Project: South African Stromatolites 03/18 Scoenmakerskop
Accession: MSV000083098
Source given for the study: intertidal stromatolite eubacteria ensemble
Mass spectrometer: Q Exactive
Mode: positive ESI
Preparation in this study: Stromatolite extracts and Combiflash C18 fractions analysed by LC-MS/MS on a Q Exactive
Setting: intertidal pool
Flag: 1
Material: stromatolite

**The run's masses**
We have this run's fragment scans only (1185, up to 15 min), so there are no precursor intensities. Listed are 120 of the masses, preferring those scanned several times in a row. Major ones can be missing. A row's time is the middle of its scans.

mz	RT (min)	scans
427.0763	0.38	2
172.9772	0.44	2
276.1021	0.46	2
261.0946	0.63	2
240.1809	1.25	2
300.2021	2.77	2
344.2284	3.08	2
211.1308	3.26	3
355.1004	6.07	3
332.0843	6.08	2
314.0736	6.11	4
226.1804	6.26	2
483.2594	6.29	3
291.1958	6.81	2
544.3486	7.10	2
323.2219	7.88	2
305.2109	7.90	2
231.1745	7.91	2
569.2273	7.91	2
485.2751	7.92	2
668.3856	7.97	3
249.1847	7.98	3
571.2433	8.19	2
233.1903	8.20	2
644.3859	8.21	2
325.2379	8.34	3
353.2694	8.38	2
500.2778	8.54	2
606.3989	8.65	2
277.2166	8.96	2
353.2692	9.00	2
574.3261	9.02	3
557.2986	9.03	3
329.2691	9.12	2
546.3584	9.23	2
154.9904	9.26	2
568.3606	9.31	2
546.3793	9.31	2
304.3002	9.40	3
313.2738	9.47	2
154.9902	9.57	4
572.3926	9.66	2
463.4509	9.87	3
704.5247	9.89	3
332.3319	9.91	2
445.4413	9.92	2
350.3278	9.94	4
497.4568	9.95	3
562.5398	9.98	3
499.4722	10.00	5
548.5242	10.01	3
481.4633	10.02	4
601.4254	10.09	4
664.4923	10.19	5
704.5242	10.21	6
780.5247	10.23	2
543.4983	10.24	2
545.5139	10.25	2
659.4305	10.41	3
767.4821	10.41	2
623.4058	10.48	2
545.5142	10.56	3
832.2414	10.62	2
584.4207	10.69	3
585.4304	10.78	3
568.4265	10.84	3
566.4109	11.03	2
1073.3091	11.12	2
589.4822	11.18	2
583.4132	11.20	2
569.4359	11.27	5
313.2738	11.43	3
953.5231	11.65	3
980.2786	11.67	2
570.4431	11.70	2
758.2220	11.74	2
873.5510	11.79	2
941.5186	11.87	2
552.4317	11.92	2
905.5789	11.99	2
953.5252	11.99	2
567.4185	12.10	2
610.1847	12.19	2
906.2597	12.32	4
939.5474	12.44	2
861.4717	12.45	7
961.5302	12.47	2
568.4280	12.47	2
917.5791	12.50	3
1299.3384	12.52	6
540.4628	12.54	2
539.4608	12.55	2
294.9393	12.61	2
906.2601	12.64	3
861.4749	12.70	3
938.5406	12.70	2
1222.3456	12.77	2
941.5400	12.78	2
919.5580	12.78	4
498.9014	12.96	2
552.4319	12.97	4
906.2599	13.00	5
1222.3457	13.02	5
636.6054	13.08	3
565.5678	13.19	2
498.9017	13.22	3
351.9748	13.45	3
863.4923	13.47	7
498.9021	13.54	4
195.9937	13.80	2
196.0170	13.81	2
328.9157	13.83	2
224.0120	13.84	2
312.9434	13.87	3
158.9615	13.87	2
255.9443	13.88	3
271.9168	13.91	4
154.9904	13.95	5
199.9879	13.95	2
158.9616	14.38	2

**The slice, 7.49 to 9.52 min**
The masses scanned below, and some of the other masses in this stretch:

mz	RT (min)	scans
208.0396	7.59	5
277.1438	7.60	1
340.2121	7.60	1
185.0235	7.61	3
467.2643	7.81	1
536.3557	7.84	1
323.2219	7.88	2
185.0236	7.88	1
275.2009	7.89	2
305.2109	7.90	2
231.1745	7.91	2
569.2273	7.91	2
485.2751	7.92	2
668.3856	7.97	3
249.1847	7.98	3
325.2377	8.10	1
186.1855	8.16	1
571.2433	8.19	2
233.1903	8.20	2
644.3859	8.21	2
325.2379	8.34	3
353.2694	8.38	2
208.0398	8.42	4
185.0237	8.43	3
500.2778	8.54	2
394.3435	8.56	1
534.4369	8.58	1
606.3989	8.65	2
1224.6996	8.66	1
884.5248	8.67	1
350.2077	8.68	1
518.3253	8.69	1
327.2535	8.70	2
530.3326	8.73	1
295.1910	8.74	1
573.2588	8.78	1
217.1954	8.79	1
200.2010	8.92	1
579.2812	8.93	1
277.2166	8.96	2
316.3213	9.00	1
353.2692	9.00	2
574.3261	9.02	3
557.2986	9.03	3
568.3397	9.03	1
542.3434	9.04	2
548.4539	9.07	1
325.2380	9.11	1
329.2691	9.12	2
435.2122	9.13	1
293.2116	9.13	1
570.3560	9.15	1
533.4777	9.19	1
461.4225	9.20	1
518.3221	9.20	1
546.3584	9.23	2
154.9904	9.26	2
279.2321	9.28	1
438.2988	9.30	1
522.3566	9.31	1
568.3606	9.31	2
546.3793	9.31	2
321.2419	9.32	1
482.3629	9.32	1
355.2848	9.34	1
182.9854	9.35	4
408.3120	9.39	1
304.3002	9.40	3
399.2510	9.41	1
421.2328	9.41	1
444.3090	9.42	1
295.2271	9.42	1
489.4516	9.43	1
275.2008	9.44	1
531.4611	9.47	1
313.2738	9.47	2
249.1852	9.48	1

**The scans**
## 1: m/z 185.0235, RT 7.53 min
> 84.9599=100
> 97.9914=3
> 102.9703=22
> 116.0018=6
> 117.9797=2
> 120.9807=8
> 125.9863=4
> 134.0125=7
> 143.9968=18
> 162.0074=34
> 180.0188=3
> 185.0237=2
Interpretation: Reads as calcium adduct ion (CaC5H9N2O3+). Confidence 0.93.

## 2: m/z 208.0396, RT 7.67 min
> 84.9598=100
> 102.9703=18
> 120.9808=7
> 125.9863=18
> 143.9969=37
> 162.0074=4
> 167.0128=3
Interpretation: Reads as calcium adduct ion (CaC7H10N3O2+). Confidence 0.80.

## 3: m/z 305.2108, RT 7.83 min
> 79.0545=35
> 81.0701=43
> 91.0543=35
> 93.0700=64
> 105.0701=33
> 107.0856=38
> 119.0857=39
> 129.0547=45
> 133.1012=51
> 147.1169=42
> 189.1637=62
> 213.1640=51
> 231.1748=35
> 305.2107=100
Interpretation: A weak lead: MG 16:4, C19H30O4, [M+H-H2O]+. Confidence 0.63.
Annotated peaks:
- 79.0545: C6H7+
- 81.0701: C6H9+
- 91.0543: C7H7+
- 93.0700: C7H9+
- 105.0701: C8H9+
- 107.0856: C8H11+
- 119.0857: C9H11+
- 129.0547: C6H9O3+
- 133.1012: C10H13+
- 147.1169: C11H15+
- 189.1637: C14H21+
- 213.1640: C16H21+
- 231.1748: C16H23O+
- 305.2107: C19H29O3+ (precursor)

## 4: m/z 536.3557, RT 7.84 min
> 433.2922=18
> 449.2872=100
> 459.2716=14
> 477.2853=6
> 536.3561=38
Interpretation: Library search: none. Formula candidates: C34H50NO2S+ 0.83. Under C34H50NO2S+: assigned ions: 459.2716 C31H39OS+, 449.2872 C30H41OS+, 433.2922 C30H41S+.

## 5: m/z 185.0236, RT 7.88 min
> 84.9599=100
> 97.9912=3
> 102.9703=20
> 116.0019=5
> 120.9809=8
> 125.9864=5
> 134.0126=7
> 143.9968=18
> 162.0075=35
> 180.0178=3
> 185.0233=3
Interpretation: Reads as calcium adduct ion (CaC5H9N2O3+). Confidence 0.93.

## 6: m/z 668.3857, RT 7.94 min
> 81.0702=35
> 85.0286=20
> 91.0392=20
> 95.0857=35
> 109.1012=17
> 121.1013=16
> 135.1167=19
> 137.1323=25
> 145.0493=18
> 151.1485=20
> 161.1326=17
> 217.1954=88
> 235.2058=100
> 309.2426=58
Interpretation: Best ion formula, uncertain: C31H58NO14+.
Annotated peaks:
- 81.0702: C6H9+
- 85.0286: C4H5O2+
- 91.0392: C3H7O3+
- 95.0857: C7H11+
- 109.1012: C8H13+
- 121.1013: C9H13+
- 135.1167: C10H15+
- 137.1323: C10H17+
- 145.0493: C6H9O4+
- 151.1485: C11H19+
- 161.1326: C12H17+
- 217.1954: C16H25+
- 235.2058: C16H27O+
- 309.2426: C19H33O3+

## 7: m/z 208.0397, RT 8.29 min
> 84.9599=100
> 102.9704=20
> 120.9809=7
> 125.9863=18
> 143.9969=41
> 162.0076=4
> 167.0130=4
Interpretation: Reads as calcium adduct ion (CaC7H10N3O2+). Confidence 0.80.

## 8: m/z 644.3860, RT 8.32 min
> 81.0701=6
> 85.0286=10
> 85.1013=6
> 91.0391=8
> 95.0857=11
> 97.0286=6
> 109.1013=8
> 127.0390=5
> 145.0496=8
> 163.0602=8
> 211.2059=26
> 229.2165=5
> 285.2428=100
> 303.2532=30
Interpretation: Best ion formula, uncertain: C29H58NO14+.
Annotated peaks:
- 81.0701: C6H9+
- 85.0286: C4H5O2+
- 85.1013: C6H13+
- 91.0391: C3H7O3+
- 95.0857: C7H11+
- 97.0286: C5H5O2+
- 109.1013: C8H13+
- 127.0390: C6H7O3+
- 145.0496: C6H9O4+
- 163.0602: C6H11O5+
- 211.2059: C14H27O+
- 229.2165: C14H29O2+
- 285.2428: C17H33O3+
- 303.2532: C17H35O4+

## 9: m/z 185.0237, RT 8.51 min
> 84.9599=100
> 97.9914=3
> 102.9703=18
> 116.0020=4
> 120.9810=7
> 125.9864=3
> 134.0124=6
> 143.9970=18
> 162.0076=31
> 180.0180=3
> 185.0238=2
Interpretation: Reads as calcium adduct ion (CaC5H9N2O3+). Confidence 0.93.

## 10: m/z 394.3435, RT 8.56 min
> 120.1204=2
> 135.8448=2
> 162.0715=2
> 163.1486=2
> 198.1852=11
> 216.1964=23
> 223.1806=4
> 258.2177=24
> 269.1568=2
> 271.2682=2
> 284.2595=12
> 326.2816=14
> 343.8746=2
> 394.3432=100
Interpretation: Best ion formula, uncertain: C23H44N3O2+. Confidence 0.51.
Annotated peaks:
- 163.1486: C12H19+
- 198.1852: C12H24NO+
- 216.1964: C12H26NO2+
- 223.1806: C13H23N2O+
- 258.2177: C13H28N3O2+
- 284.2595: C17H34NO2+
- 326.2816: C18H36N3O2+
- 394.3432: C23H44N3O2+ (precursor)

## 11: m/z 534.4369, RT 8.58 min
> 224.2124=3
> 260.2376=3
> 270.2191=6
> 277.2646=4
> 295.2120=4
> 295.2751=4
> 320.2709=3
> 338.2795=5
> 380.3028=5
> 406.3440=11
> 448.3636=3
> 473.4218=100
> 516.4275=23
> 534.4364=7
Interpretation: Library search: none. Formula candidates: C29H60NO7+ 0.93. If right, neutral C29H59NO7, [M+H]+. Under C29H60NO7+: fragment formulas: 516.4275 C29H58NO6+, 473.4218 C28H57O5+. Neutral losses: H2O to 516.4275.

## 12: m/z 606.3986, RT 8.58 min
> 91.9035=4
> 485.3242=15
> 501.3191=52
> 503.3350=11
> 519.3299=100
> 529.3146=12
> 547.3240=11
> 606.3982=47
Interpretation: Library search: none. Formula candidates: C32H57NNaO8+ 0.26; C27H61NO11P+ 0.08. Neutral losses: C3H9N to 547.3240.

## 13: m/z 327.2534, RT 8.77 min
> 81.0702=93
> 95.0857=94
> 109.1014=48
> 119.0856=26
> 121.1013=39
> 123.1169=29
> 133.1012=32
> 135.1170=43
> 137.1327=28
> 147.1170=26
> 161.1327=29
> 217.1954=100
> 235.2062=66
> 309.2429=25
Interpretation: A weak lead: MG 16:2, C19H34O4, [M+H]+. Confidence 0.68.
Annotated peaks:
- 81.0702: C6H9+
- 95.0857: C7H11+
- 109.1014: C8H13+
- 119.0856: C9H11+
- 121.1013: C9H13+
- 123.1169: C9H15+
- 133.1012: C10H13+
- 135.1170: C10H15+
- 137.1327: C10H17+
- 147.1170: C11H15+
- 161.1327: C12H17+
- 217.1954: C16H25+
- 235.2062: C16H27O+
- 309.2429: C19H33O3+

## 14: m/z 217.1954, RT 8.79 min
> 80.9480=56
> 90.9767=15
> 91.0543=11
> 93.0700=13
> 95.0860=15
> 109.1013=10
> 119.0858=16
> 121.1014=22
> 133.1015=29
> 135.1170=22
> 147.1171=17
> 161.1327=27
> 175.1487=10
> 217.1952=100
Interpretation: Ion formula C16H25+; adduct and structure open. Confidence 1.00.
Annotated peaks:
- 91.0543: C7H7+
- 93.0700: C7H9+
- 95.0860: C7H11+
- 109.1013: C8H13+
- 119.0858: C9H11+
- 121.1014: C9H13+
- 133.1015: C10H13+
- 135.1170: C10H15+
- 147.1171: C11H15+
- 161.1327: C12H17+
- 175.1487: C13H19+
- 217.1952: C16H25+ (precursor)

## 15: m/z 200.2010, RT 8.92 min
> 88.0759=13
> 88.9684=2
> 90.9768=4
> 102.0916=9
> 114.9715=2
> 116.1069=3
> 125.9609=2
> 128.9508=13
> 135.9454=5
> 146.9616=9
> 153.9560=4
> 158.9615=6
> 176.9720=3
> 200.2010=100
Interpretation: C12H26NO+; most likely C12H25NO as [M+H]+. No structure assigned.

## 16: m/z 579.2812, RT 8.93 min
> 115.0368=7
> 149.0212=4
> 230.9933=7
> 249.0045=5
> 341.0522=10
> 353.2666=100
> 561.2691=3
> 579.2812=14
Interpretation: Probably SQMG 16:0, C25H48O11S, as [M+Na]+. Confidence 0.88.
Annotated peaks:
- 115.0368: C3H8NaO3+
- 249.0045: C6H10NaO7S+
- 341.0522: C9H18NaO10S+
- 353.2666: C19H38NaO4+
- 579.2812: C25H48NaO11S+ (precursor)

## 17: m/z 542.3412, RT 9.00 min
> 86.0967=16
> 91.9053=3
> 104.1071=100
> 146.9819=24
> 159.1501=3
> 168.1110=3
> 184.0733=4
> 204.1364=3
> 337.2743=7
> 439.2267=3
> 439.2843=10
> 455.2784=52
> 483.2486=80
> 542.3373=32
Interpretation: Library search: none. Formula: undetermined. Small ions: 104.1071 C5H14NO+, 86.0967 C5H12N+. Possible markers: 104.1071 (choline).

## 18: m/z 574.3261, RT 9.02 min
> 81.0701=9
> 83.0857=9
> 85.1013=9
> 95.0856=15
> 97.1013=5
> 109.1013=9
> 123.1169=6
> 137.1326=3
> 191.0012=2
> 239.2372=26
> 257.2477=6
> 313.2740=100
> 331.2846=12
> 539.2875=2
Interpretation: A weak lead: SQMG 16:0, C25H48O11S, [M+NH4]+. Confidence 0.59.
Annotated peaks:
- 81.0701: C6H9+
- 83.0857: C6H11+
- 85.1013: C6H13+
- 95.0856: C7H11+
- 97.1013: C7H13+
- 109.1013: C8H13+
- 123.1169: C9H15+
- 239.2372: C16H31O+
- 257.2477: C16H33O2+
- 313.2740: C19H37O3+
- 331.2846: C19H39O4+

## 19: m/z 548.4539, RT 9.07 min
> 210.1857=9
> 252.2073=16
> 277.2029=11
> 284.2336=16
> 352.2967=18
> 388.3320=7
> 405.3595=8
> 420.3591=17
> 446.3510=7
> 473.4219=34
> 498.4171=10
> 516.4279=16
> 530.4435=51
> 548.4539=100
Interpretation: C31H58N5O3+; most likely C31H57N5O3 as [M+H]+. No structure assigned. Confidence 0.83.
Annotated peaks:
- 210.1857: C13H24NO+
- 252.2073: C14H26N3O+
- 277.2029: C15H25N4O+
- 284.2336: C15H30N3O2+
- 352.2967: C20H38N3O2+
- 388.3320: C24H42N3O+
- 405.3595: C24H45N4O+
- 420.3591: C25H46N3O2+
- 473.4219: C29H53N4O+
- 498.4171: C30H52N5O+
- 516.4279: C30H54N5O2+
- 530.4435: C31H56N5O2+
- 548.4539: C31H58N5O3+ (precursor)

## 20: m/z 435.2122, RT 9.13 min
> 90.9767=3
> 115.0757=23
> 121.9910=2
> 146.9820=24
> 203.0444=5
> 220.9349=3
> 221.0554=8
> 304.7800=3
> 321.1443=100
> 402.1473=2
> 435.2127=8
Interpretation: C18H37NaO8P+; most likely C18H37O8P as [M+Na]+. No structure assigned. Confidence 0.98. Class: Organic phosphoric acids and derivatives.
Candidates for C18H37O8P [M+Na]+, with the chance of each:
- bis(2-butoxyethyl) 2-(4-oxobutoxy)ethyl phosphate, CCCCOCCOP(=O)(OCCOCCCC)OCCOCCCC=O, p=0.11
- CCCCOCCOP(=O)(OCCOCCCC)OCCOC(=O)CCC (in silico), p=0.08
- CCCCOCCOP(=O)(OCCOCCCC)OCCOC(=O)C(C)C (in silico), p=0.03
- something else, p=0.78
Annotated peaks:
- 115.0757: C6H11O2+
- 146.9820: C2H5NaO4P+
- 203.0444: C6H13NaO4P+
- 221.0554: C6H15NaO5P+
- 321.1443: C12H27NaO6P+
- 435.2127: C18H37NaO8P+ (precursor)

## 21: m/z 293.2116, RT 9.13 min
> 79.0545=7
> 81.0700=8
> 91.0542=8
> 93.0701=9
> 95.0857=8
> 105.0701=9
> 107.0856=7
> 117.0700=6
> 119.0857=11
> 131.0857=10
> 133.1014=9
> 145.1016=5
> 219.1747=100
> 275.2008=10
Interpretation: Ion formula C18H29O3+; adduct and structure open. Confidence 1.00.
Annotated peaks:
- 79.0545: C6H7+
- 81.0700: C6H9+
- 91.0542: C7H7+
- 93.0701: C7H9+
- 95.0857: C7H11+
- 105.0701: C8H9+
- 107.0856: C8H11+
- 117.0700: C9H9+
- 119.0857: C9H11+
- 131.0857: C10H11+
- 133.1014: C10H13+
- 145.1016: C11H13+
- 219.1747: C15H23O+
- 275.2008: C18H27O2+

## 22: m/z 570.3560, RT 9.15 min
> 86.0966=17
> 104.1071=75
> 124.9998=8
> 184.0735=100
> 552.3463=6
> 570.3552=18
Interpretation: Level 3: LPC 22:5 | C30H52NO7P | [M+H]+.
Annotated peaks:
- 86.0966: C5H12N+
- 104.1071: C5H14NO+
- 124.9998: C2H6O4P+
- 184.0735: C5H15NO4P+
- 552.3463: C30H51NO6P+
- 570.3552: C30H53NO7P+ (precursor)

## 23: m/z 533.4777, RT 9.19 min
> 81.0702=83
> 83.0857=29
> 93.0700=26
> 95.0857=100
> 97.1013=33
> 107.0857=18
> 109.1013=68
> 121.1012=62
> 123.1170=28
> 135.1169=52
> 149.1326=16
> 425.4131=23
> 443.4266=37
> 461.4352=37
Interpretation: C31H65O6+; most likely C31H64O6 as [M+H]+. No structure assigned. Confidence 0.81.
Annotated peaks:
- 81.0702: C6H9+
- 83.0857: C6H11+
- 93.0700: C7H9+
- 95.0857: C7H11+
- 97.1013: C7H13+
- 107.0857: C8H11+
- 109.1013: C8H13+
- 121.1012: C9H13+
- 123.1170: C9H15+
- 135.1169: C10H15+
- 149.1326: C11H17+
- 443.4266: C31H55O+
- 461.4352: C31H57O2+

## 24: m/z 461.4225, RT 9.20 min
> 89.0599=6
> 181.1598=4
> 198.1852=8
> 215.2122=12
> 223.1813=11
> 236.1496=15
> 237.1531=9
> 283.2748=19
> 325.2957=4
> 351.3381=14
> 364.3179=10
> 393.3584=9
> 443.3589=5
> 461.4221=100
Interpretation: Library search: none. Formula: undetermined. Small ions: 89.0599 C4H9O2+. Possible markers: 89.0599 (polyethylene glycol unit).

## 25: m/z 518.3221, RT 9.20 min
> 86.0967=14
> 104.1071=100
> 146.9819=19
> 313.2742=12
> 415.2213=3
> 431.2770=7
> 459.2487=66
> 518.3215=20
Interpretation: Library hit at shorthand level: LPC 16:0 | C24H50NO7P | [M+Na]+. (lysophosphatidylcholine).
Annotated peaks:
- 86.0967: C5H12N+
- 104.1071: C5H14NO+
- 146.9819: C2H5NaO4P+
- 313.2742: C19H37O3+
- 415.2213: C19H37NaO6P+
- 459.2487: C21H41NaO7P+
- 518.3215: C24H50NNaO7P+ (precursor)

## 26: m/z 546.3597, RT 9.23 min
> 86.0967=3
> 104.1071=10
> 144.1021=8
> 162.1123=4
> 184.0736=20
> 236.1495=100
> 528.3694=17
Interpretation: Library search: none. Formula: undetermined. Small ions: 144.1021 C7H14NO2+, 104.1071 C5H14NO+.

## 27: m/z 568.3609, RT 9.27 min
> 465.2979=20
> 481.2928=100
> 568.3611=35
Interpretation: Probably LDGTS 22:6, C32H51NO6, as [M+Na]+. This ion alone may not settle the call. Confidence 0.74.
Annotated peaks:
- 465.2979: C28H42NaO4+
- 481.2928: C28H42NaO5+
- 568.3611: C32H51NNaO6+ (precursor)

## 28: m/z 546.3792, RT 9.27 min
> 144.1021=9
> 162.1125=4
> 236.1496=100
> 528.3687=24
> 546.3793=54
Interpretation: Appears at about the same time as scan 27, and the two masses fit one molecule, C32H51NO6, as [M+Na]+ there and [M+H]+ here. LDGTS 22:6, C32H51NO6, [M+H]+; lyso-DGTS or lyso-DGTA betaine lipid by its class-specific fragments.
Annotated peaks:
- 144.1021: C7H14NO2+
- 236.1496: C10H22NO5+
- 528.3687: C32H50NO5+
- 546.3793: C32H52NO6+ (precursor)

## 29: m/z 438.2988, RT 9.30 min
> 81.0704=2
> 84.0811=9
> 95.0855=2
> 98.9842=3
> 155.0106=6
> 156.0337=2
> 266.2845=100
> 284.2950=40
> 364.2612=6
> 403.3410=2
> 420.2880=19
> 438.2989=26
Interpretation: C21H44NO6P, seen as [M+H]+: LPE O-16:1.
Annotated peaks:
- 81.0704: C6H9+
- 84.0811: C5H10N+
- 95.0855: C7H11+
- 98.9842: H4O4P+
- 155.0106: C3H8O5P+
- 266.2845: C18H36N+
- 284.2950: C18H38NO+
- 364.2612: C18H39NO4P+
- 420.2880: C21H43NO5P+
- 438.2989: C21H45NO6P+ (precursor)

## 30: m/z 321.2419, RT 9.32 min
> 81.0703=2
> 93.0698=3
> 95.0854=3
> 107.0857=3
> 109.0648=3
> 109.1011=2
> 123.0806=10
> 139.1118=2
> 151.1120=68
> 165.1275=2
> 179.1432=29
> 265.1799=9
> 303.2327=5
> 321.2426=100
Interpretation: Ion formula C20H33O3+; adduct and structure open. Confidence 1.00.
Annotated peaks:
- 95.0854: C7H11+
- 109.0648: C7H9O+
- 123.0806: C8H11O+
- 151.1120: C10H15O+
- 179.1432: C12H19O+
- 265.1799: C16H25O3+
- 303.2327: C20H31O2+
- 321.2426: C20H33O3+ (precursor)

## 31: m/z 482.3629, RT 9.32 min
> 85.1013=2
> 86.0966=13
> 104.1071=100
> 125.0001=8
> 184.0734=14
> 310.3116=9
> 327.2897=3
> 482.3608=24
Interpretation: Probably LPC O-16:0, C24H52NO6P, as [M+H]+. Confidence 0.84.
Annotated peaks:
- 86.0966: C5H12N+
- 104.1071: C5H14NO+
- 125.0001: C2H6O4P+
- 184.0734: C5H15NO4P+
- 310.3116: C20H40NO+
- 482.3608: C24H53NO6P+ (precursor)

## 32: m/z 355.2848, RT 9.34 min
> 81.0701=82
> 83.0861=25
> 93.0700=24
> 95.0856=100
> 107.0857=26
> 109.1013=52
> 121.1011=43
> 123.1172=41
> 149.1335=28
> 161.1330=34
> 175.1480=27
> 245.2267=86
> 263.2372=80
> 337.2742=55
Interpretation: C21H39O4+; most likely C21H38O4 as [M+H]+. No structure assigned. Confidence 0.95.
Annotated peaks:
- 81.0701: C6H9+
- 83.0861: C6H11+
- 93.0700: C7H9+
- 95.0856: C7H11+
- 107.0857: C8H11+
- 109.1013: C8H13+
- 121.1011: C9H13+
- 123.1172: C9H15+
- 149.1335: C11H17+
- 161.1330: C12H17+
- 175.1480: C13H19+
- 245.2267: C18H29+
- 263.2372: C18H31O+
- 337.2742: C21H37O3+

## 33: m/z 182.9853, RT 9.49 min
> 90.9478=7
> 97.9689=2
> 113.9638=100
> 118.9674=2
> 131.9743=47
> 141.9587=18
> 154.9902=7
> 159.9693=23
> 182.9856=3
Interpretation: Reads as inorganic or metal-containing ion. Confidence 0.80.

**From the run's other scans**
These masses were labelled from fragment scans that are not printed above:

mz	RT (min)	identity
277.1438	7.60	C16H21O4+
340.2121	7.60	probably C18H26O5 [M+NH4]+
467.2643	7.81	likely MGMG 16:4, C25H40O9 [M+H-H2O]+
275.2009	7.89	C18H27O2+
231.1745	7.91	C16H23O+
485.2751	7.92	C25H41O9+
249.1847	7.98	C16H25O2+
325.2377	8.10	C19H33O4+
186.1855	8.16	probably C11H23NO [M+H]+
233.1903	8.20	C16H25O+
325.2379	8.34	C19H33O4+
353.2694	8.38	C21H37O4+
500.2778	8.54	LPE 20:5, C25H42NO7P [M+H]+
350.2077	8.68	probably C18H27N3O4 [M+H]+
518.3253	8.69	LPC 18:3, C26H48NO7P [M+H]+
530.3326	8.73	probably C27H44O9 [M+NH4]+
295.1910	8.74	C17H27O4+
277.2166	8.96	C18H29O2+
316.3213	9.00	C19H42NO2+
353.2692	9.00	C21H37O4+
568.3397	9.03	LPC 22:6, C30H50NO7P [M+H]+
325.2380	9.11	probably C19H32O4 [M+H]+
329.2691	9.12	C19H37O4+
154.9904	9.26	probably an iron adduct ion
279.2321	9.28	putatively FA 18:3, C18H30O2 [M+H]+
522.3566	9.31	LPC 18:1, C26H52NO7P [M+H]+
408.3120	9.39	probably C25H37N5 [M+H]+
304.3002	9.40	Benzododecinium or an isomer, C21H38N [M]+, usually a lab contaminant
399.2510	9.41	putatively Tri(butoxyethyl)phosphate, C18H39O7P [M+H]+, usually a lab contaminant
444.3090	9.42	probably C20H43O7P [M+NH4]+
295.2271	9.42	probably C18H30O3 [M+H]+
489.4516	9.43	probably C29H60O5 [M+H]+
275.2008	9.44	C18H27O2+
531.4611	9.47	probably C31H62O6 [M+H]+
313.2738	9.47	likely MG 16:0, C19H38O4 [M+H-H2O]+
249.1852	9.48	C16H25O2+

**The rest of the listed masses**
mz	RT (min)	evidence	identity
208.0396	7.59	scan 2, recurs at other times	probably a calcium adduct ion (perhaps background, or a peak's tail)
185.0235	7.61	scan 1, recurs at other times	probably a calcium adduct ion (perhaps background, or a peak's tail)
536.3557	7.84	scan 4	unknown
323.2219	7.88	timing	probably [M+H]+ of the molecule that gives 305.2109 (tentatively MG 16:4)
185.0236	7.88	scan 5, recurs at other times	probably a calcium adduct ion (perhaps background, or a peak's tail)
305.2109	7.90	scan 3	tentatively MG 16:4, C19H30O4 [M+H-H2O]+
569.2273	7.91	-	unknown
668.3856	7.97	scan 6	tentatively C31H58NO14+
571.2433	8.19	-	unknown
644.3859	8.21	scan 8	tentatively C29H58NO14+
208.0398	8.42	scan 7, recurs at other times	probably a calcium adduct ion (perhaps background, or a peak's tail)
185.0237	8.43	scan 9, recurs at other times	probably a calcium adduct ion (perhaps background, or a peak's tail)
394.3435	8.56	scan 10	tentatively C23H44N3O2+
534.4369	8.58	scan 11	unknown
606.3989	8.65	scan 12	unknown
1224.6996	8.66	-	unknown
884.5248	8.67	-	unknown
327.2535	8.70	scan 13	tentatively MG 16:2, C19H34O4 [M+H]+
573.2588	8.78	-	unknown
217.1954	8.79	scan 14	C16H25+
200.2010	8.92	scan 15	probably C12H25NO [M+H]+
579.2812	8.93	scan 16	likely SQMG 16:0, C25H48O11S [M+Na]+
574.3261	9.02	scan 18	tentatively SQMG 16:0, C25H48O11S [M+NH4]+
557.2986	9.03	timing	probably [M+H]+ of the molecule that gives 574.3261 (tentatively SQMG 16:0)
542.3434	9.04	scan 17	unknown
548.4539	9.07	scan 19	probably C31H57N5O3 [M+H]+
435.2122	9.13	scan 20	probably C18H37O8P [M+Na]+
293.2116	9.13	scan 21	C18H29O3+
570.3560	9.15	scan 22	LPC 22:5, C30H52NO7P [M+H]+
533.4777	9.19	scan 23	probably C31H64O6 [M+H]+
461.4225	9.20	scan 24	unknown
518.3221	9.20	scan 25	putatively LPC 16:0, C24H50NO7P [M+Na]+
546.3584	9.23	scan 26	unknown
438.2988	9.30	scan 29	putatively LPE O-16:1, C21H44NO6P [M+H]+
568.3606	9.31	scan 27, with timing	probably [M+Na]+ of the molecule that gives 546.3793 (LDGTS 22:6)
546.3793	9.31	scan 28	LDGTS 22:6, C32H51NO6 [M+H]+
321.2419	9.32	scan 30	C20H33O3+
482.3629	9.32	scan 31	likely LPC O-16:0, C24H52NO6P [M+H]+
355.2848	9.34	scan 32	probably C21H38O4 [M+H]+
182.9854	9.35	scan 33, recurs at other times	probably an inorganic or metal-containing ion (perhaps background, or a peak's tail)
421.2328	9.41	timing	probably [M+Na]+ of the molecule that gives 399.2510 (putatively Tri(butoxyethyl)phosphate), usually a lab contaminant

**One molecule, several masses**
- At 7.90 min, 2 masses probably come from one molecule, tentatively MG 16:4 (C19H30O4): 305.2109 [M+H-H2O]+ and 323.2219 [M+H]+.
- At 9.02 min, 2 masses probably come from one molecule, tentatively SQMG 16:0 (C25H48O11S): 574.3261 [M+NH4]+ and 557.2986 [M+H]+.
- At 9.31 min, 2 masses probably come from one molecule, LDGTS 22:6 (C32H51NO6): 546.3793 [M+H]+ and 568.3606 [M+Na]+.
- At 9.41 min, 2 masses probably come from one molecule, putatively Tri(butoxyethyl)phosphate (C18H39O7P), usually a lab contaminant: 399.2510 [M+H]+ and 421.2328 [M+Na]+.